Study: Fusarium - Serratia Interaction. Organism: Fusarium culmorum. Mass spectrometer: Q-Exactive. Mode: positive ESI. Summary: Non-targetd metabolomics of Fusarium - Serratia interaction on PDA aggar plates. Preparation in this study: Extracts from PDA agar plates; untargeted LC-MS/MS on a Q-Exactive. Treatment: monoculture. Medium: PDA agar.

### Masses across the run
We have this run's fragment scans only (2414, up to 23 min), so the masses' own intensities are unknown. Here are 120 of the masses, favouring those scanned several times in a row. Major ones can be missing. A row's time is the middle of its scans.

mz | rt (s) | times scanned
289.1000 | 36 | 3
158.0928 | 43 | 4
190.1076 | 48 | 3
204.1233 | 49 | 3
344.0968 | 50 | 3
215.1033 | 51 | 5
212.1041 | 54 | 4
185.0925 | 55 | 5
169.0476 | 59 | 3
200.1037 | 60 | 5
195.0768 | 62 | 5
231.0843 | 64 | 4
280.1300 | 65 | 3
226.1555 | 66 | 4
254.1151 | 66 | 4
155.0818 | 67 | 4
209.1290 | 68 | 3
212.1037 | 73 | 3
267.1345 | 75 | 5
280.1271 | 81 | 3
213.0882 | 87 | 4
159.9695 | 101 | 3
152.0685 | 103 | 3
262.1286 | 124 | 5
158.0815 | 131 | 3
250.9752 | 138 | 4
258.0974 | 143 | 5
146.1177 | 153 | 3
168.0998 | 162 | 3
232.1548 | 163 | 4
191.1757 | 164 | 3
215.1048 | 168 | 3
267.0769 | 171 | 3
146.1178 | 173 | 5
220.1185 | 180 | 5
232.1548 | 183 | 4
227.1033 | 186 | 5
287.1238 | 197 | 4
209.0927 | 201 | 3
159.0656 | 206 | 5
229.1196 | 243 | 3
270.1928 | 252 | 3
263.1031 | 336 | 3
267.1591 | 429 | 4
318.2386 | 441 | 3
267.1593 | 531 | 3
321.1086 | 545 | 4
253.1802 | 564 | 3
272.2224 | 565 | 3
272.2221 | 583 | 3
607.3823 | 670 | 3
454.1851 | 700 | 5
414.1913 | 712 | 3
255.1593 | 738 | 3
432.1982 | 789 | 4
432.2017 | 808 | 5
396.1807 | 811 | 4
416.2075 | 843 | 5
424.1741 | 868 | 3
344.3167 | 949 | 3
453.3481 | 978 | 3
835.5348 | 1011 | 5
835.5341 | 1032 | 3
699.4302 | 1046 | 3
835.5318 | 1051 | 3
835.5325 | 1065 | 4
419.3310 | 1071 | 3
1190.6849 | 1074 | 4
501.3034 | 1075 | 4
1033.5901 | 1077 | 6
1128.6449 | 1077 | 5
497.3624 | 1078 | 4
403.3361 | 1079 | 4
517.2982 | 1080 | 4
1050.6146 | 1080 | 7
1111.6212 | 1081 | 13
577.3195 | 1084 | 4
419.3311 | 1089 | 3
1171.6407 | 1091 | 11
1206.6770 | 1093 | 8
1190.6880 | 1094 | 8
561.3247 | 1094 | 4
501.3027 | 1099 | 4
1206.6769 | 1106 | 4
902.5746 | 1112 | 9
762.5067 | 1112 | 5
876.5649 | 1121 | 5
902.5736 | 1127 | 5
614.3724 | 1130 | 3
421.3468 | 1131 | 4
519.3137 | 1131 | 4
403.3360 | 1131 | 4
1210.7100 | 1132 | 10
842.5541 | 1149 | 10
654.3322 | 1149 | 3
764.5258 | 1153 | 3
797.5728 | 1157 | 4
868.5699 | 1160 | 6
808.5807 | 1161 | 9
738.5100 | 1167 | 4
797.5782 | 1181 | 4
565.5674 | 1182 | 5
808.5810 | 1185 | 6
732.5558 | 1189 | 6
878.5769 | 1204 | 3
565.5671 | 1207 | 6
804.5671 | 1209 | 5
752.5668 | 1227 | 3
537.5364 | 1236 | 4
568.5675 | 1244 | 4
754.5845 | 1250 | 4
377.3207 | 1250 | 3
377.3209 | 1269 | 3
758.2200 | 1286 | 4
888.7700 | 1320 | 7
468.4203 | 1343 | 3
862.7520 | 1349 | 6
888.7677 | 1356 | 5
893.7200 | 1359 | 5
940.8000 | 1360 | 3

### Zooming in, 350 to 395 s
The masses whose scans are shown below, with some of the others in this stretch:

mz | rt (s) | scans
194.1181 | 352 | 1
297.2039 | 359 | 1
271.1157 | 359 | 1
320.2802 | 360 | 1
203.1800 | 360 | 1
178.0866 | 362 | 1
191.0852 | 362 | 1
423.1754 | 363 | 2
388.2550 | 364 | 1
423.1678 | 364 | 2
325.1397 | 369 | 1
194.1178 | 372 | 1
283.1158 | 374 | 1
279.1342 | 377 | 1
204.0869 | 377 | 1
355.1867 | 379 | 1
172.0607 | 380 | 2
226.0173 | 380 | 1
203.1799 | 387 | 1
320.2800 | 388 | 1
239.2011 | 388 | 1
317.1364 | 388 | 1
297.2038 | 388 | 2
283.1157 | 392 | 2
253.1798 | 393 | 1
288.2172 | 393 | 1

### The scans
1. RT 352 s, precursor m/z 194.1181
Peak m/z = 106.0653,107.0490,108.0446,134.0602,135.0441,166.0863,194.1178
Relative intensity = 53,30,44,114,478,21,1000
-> Ion formula C11H16NO2+; adduct and structure open. Estimated probability 1.00.
Peaks:
106.0653 C7H8N+
107.0490 C7H7O+
108.0446 C6H6NO+
134.0602 C8H8NO+
135.0441 C8H7O2+
166.0863 C9H12NO2+
194.1178 C11H16NO2+ precursor

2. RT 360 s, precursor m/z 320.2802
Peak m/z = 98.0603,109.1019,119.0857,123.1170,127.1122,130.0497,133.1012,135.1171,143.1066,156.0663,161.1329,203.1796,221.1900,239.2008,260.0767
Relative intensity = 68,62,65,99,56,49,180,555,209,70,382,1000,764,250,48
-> Ion formula probably C17H38NO4+. Estimated probability 0.80.
Peaks:
109.1019 C8H13+
119.0857 C9H11+
123.1170 C9H15+
127.1122 C8H15O+
133.1012 C10H13+
135.1171 C10H15+
143.1066 C8H15O2+
161.1329 C12H17+
203.1796 C15H23+
221.1900 C15H25O+
239.2008 C15H27O2+

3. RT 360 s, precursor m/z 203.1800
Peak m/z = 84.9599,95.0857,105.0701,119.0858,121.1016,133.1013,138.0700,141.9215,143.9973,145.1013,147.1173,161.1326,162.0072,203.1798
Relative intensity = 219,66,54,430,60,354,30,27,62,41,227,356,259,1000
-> Ion formula C15H23+; adduct and structure open. Estimated probability 1.00.
Ranked candidates for C15H24O [M+H-H2O]+:
CC(C)C1=CC2=C(CCC2(C)O)C(C)CC1 (9%)
CC1CCC=C2C(O)CC3C(C3(C)C)C21C (3%)
not listed (88%)
Peaks:
95.0857 C7H11+
105.0701 C8H9+
119.0858 C9H11+
121.1016 C9H13+
133.1013 C10H13+
145.1013 C11H13+
147.1173 C11H15+
161.1326 C12H17+
203.1798 C15H23+ precursor

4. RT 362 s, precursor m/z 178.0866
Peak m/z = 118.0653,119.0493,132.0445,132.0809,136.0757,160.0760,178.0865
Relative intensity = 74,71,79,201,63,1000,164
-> Ion C10H12NO2+, likely [M+H]+ of C10H11NO2; structure open. Estimated probability 0.89.
Ranked candidates for C10H11NO2 [M+H]+:
3-(2-hydroxyethyl)-1,3-dihydroindol-2-one, O=C1Nc2ccccc2C1CCO (9%)
3-hydroxy-1,3,4,5-tetrahydro-1-benzazepin-2-one, O=C1Nc2ccccc2CCC1O (8%)
3a-Hydroxyfuroindoline, OC12CCOC1Nc1ccccc12 (4%)
CC1c2ccccc2NC(=O)C1O (in silico) (3%)
not listed (76%)
Peaks:
118.0653 C8H8N+
119.0493 C8H7O+
132.0445 C8H6NO+
132.0809 C9H10N+
136.0757 C8H10NO+
160.0760 C10H10NO+
178.0865 C10H12NO2+ precursor

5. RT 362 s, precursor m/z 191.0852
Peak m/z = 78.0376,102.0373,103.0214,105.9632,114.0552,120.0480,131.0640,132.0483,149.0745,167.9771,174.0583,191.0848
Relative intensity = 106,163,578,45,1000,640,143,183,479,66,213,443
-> Ion formula C7H15N2O2S+; adduct and structure open. Estimated probability 1.00. Likely class: Carboxylic acids and derivatives.
Peaks:
78.0376 C2H8NS+
102.0373 C4H8NS+
103.0214 C4H7OS+
114.0552 C5H8NO2+
120.0480 C4H10NOS+
131.0640 C5H11N2S+
132.0483 C5H10NOS+
149.0745 C5H13N2OS+
174.0583 C7H12NO2S+
191.0848 C7H15N2O2S+ precursor

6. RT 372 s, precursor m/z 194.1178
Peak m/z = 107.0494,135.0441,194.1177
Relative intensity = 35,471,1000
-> Ion formula C11H16NO2+; adduct and structure open. Estimated probability 0.99.
Peaks:
107.0494 C7H7O+
135.0441 C8H7O2+
194.1177 C11H16NO2+ precursor

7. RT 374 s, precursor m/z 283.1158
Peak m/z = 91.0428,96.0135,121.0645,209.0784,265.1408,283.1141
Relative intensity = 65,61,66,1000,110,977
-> Tentatively 1,2,3-tripropanoylglycerol, CCC(=O)OCC(COC(=O)CC)OC(=O)CC (C12H20O6, [M+Na]+). Estimated probability 0.60.
Ranked candidates for C12H20O6 [M+Na]+:
1,2,3-tripropanoylglycerol, CCC(=O)OCC(COC(=O)CC)OC(=O)CC (60%)
not listed (40%)
Peaks:
121.0645 C8H9O+
209.0784 C9H14NaO4+
283.1141 C12H20NaO6+ precursor

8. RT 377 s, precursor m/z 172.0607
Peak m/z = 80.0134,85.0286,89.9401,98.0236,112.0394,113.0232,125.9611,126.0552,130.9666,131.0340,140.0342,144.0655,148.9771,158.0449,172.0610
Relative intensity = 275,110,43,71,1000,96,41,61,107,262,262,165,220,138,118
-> Ion formula C7H10NO4+; adduct and structure open. Estimated probability 1.00. Likely class: Carboxylic acids and derivatives.
Peaks:
80.0134 C4H2NO+
85.0286 C4H5O2+
98.0236 C4H4NO2+
112.0394 C5H6NO2+
113.0232 C5H5O3+
126.0552 C6H8NO2+
131.0340 C5H7O4+
140.0342 C6H6NO3+
144.0655 C6H10NO3+
158.0449 C6H8NO4+
172.0610 C7H10NO4+ precursor

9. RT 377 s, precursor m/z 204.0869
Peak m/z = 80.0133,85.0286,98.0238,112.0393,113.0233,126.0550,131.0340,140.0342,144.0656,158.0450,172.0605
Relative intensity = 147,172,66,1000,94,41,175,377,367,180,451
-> Ion formula C8H14NO5+; adduct and structure open. Estimated probability 0.99.
Peaks:
80.0133 C4H2NO+
85.0286 C4H5O2+
98.0238 C4H4NO2+
112.0393 C5H6NO2+
113.0233 C5H5O3+
126.0550 C6H8NO2+
131.0340 C5H7O4+
140.0342 C6H6NO3+
144.0656 C6H10NO3+
158.0450 C6H8NO4+
172.0605 C7H10NO4+

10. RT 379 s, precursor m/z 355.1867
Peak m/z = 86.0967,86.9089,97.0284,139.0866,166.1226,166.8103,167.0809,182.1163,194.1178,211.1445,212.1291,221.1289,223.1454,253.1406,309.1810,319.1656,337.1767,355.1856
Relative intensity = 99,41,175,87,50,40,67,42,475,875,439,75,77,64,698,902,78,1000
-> Ion C17H27N2O6+, likely [M+H]+ of C17H26N2O6; structure open. Estimated probability 0.84.
Ranked candidates for C17H26N2O6 [M+H]+:
CC(C)CC1C(=O)N2CCCC2C2(O)OC(C(=O)O)(C(C)C)C(=O)N12 (27%)
not listed (73%)
Peaks:
86.0967 C5H12N+
97.0284 C5H5O2+
139.0866 C7H11N2O+
166.1226 C10H16NO+
167.0809 C8H11N2O2+
194.1178 C11H16NO2+
211.1445 C11H19N2O2+
212.1291 C11H18NO3+
221.1289 C12H17N2O2+
223.1454 C12H19N2O2+
253.1406 C9H21N2O6+
309.1810 C16H25N2O4+
319.1656 C17H23N2O4+
337.1767 C17H25N2O5+
355.1856 C17H27N2O6+ precursor

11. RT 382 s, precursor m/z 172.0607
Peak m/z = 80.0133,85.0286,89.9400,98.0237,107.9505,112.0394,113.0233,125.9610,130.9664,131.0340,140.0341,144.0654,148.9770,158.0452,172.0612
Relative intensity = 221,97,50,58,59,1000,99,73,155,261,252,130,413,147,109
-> Ion C7H10NO4+, likely [M+H]+ of C7H9NO4; structure open. Estimated probability 0.90. Likely class: Carboxylic acids and derivatives.
Ranked candidates for C7H9NO4 [M+H]+:
dimethyl 2-cyanobutanedioate, COC(=O)CC(C#N)C(=O)OC (15%)
dimethyl 2-isocyanobutanedioate, [C-]#[N+]C(CC(=O)OC)C(=O)OC (12%)
not listed (73%)
Peaks:
80.0133 C4H2NO+
85.0286 C4H5O2+
98.0237 C4H4NO2+
112.0394 C5H6NO2+
113.0233 C5H5O3+
131.0340 C5H7O4+
140.0341 C6H6NO3+
144.0654 C6H10NO3+
158.0452 C6H8NO4+
172.0612 C7H10NO4+ precursor

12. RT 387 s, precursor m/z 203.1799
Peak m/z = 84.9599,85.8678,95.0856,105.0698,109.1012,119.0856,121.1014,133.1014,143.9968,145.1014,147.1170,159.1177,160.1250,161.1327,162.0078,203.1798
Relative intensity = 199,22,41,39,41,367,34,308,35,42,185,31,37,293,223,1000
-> Ion formula C15H23+; adduct and structure open. Estimated probability 1.00.
Peaks:
95.0856 C7H11+
105.0698 C8H9+
109.1012 C8H13+
119.0856 C9H11+
121.1014 C9H13+
133.1014 C10H13+
145.1014 C11H13+
147.1170 C11H15+
159.1177 C12H15+
160.1250 C12H16+•
161.1327 C12H17+
203.1798 C15H23+ precursor

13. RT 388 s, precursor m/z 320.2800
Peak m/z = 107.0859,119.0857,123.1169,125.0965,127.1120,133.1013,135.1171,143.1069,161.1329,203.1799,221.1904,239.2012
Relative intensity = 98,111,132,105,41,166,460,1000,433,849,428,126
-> Ion formula probably C17H38NO4+. Estimated probability 0.80.
Peaks:
107.0859 C8H11+
119.0857 C9H11+
123.1169 C9H15+
125.0965 C8H13O+
127.1120 C8H15O+
133.1013 C10H13+
135.1171 C10H15+
143.1069 C8H15O2+
161.1329 C12H17+
203.1799 C15H23+
221.1904 C15H25O+
239.2012 C15H27O2+

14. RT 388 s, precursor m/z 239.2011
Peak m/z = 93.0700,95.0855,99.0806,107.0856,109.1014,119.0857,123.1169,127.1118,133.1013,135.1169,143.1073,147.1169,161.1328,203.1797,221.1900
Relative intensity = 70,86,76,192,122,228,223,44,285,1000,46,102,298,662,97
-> Ion formula C15H27O2+; adduct and structure open. Estimated probability 1.00.
Peaks:
93.0700 C7H9+
95.0855 C7H11+
99.0806 C6H11O+
107.0856 C8H11+
109.1014 C8H13+
119.0857 C9H11+
123.1169 C9H15+
127.1118 C8H15O+
135.1169 C10H15+
143.1073 C8H15O2+
161.1328 C12H17+
203.1797 C15H23+
221.1900 C15H25O+

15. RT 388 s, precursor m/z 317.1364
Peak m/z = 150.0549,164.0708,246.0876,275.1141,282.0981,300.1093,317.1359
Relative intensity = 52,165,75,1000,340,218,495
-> Losses from the precursor: NH3 to 300.1093, H2O + NH3 to 282.0981. Ranked ion formulas (unconfirmed): C14H25N2O2S2+, score 0.32. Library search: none.

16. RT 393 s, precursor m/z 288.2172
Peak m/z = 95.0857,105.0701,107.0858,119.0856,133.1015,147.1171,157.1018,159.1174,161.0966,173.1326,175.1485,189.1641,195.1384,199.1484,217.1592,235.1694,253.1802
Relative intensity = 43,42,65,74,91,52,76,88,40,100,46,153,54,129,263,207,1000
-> Ion C15H30NO4+, likely [M+NH4]+ of C15H26O4; structure open. Estimated probability 0.99. Likely class: Prenol lipids.
Peaks:
95.0857 C7H11+
105.0701 C8H9+
107.0858 C8H11+
119.0856 C9H11+
133.1015 C10H13+
147.1171 C11H15+
157.1018 C12H13+
159.1174 C12H15+
173.1326 C13H17+
175.1485 C13H19+
189.1641 C14H21+
195.1384 C12H19O2+
199.1484 C15H19+
217.1592 C15H21O+
235.1694 C15H23O2+
253.1802 C15H25O3+

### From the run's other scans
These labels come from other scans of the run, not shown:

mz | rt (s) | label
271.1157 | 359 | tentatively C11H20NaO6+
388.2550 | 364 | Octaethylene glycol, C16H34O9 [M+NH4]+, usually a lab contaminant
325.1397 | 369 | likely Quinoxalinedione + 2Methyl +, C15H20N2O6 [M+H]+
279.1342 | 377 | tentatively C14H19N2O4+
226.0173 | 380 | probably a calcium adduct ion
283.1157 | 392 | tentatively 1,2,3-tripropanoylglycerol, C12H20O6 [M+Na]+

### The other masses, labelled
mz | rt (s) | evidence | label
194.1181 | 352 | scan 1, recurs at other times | C11H16NO2+ (perhaps background, or a peak's tail)
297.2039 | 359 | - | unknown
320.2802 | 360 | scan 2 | tentatively C17H38NO4+
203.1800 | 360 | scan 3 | C15H23+
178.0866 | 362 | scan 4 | probably C10H11NO2 [M+H]+
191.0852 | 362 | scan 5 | C7H15N2O2S+
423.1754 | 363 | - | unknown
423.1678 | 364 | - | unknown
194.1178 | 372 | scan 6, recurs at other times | C11H16NO2+ (perhaps background, or a peak's tail)
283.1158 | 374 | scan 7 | tentatively 1,2,3-tripropanoylglycerol, C12H20O6 [M+Na]+
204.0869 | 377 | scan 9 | C8H14NO5+
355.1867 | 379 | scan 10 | probably C17H26N2O6 [M+H]+
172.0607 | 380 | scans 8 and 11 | probably C7H9NO4 [M+H]+
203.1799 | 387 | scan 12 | C15H23+
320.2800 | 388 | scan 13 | tentatively C17H38NO4+
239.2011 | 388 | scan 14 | C15H27O2+
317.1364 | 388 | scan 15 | unknown
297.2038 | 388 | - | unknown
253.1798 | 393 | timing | probably [M+H-H2O]+ of the molecule that gives 288.2172 (C15H26O4)
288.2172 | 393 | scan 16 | probably C15H26O4 [M+NH4]+

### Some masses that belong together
- At 393 s, 2 masses probably come from one molecule, C15H26O4: 288.2172 [M+NH4]+ and 253.1798 [M+H-H2O]+.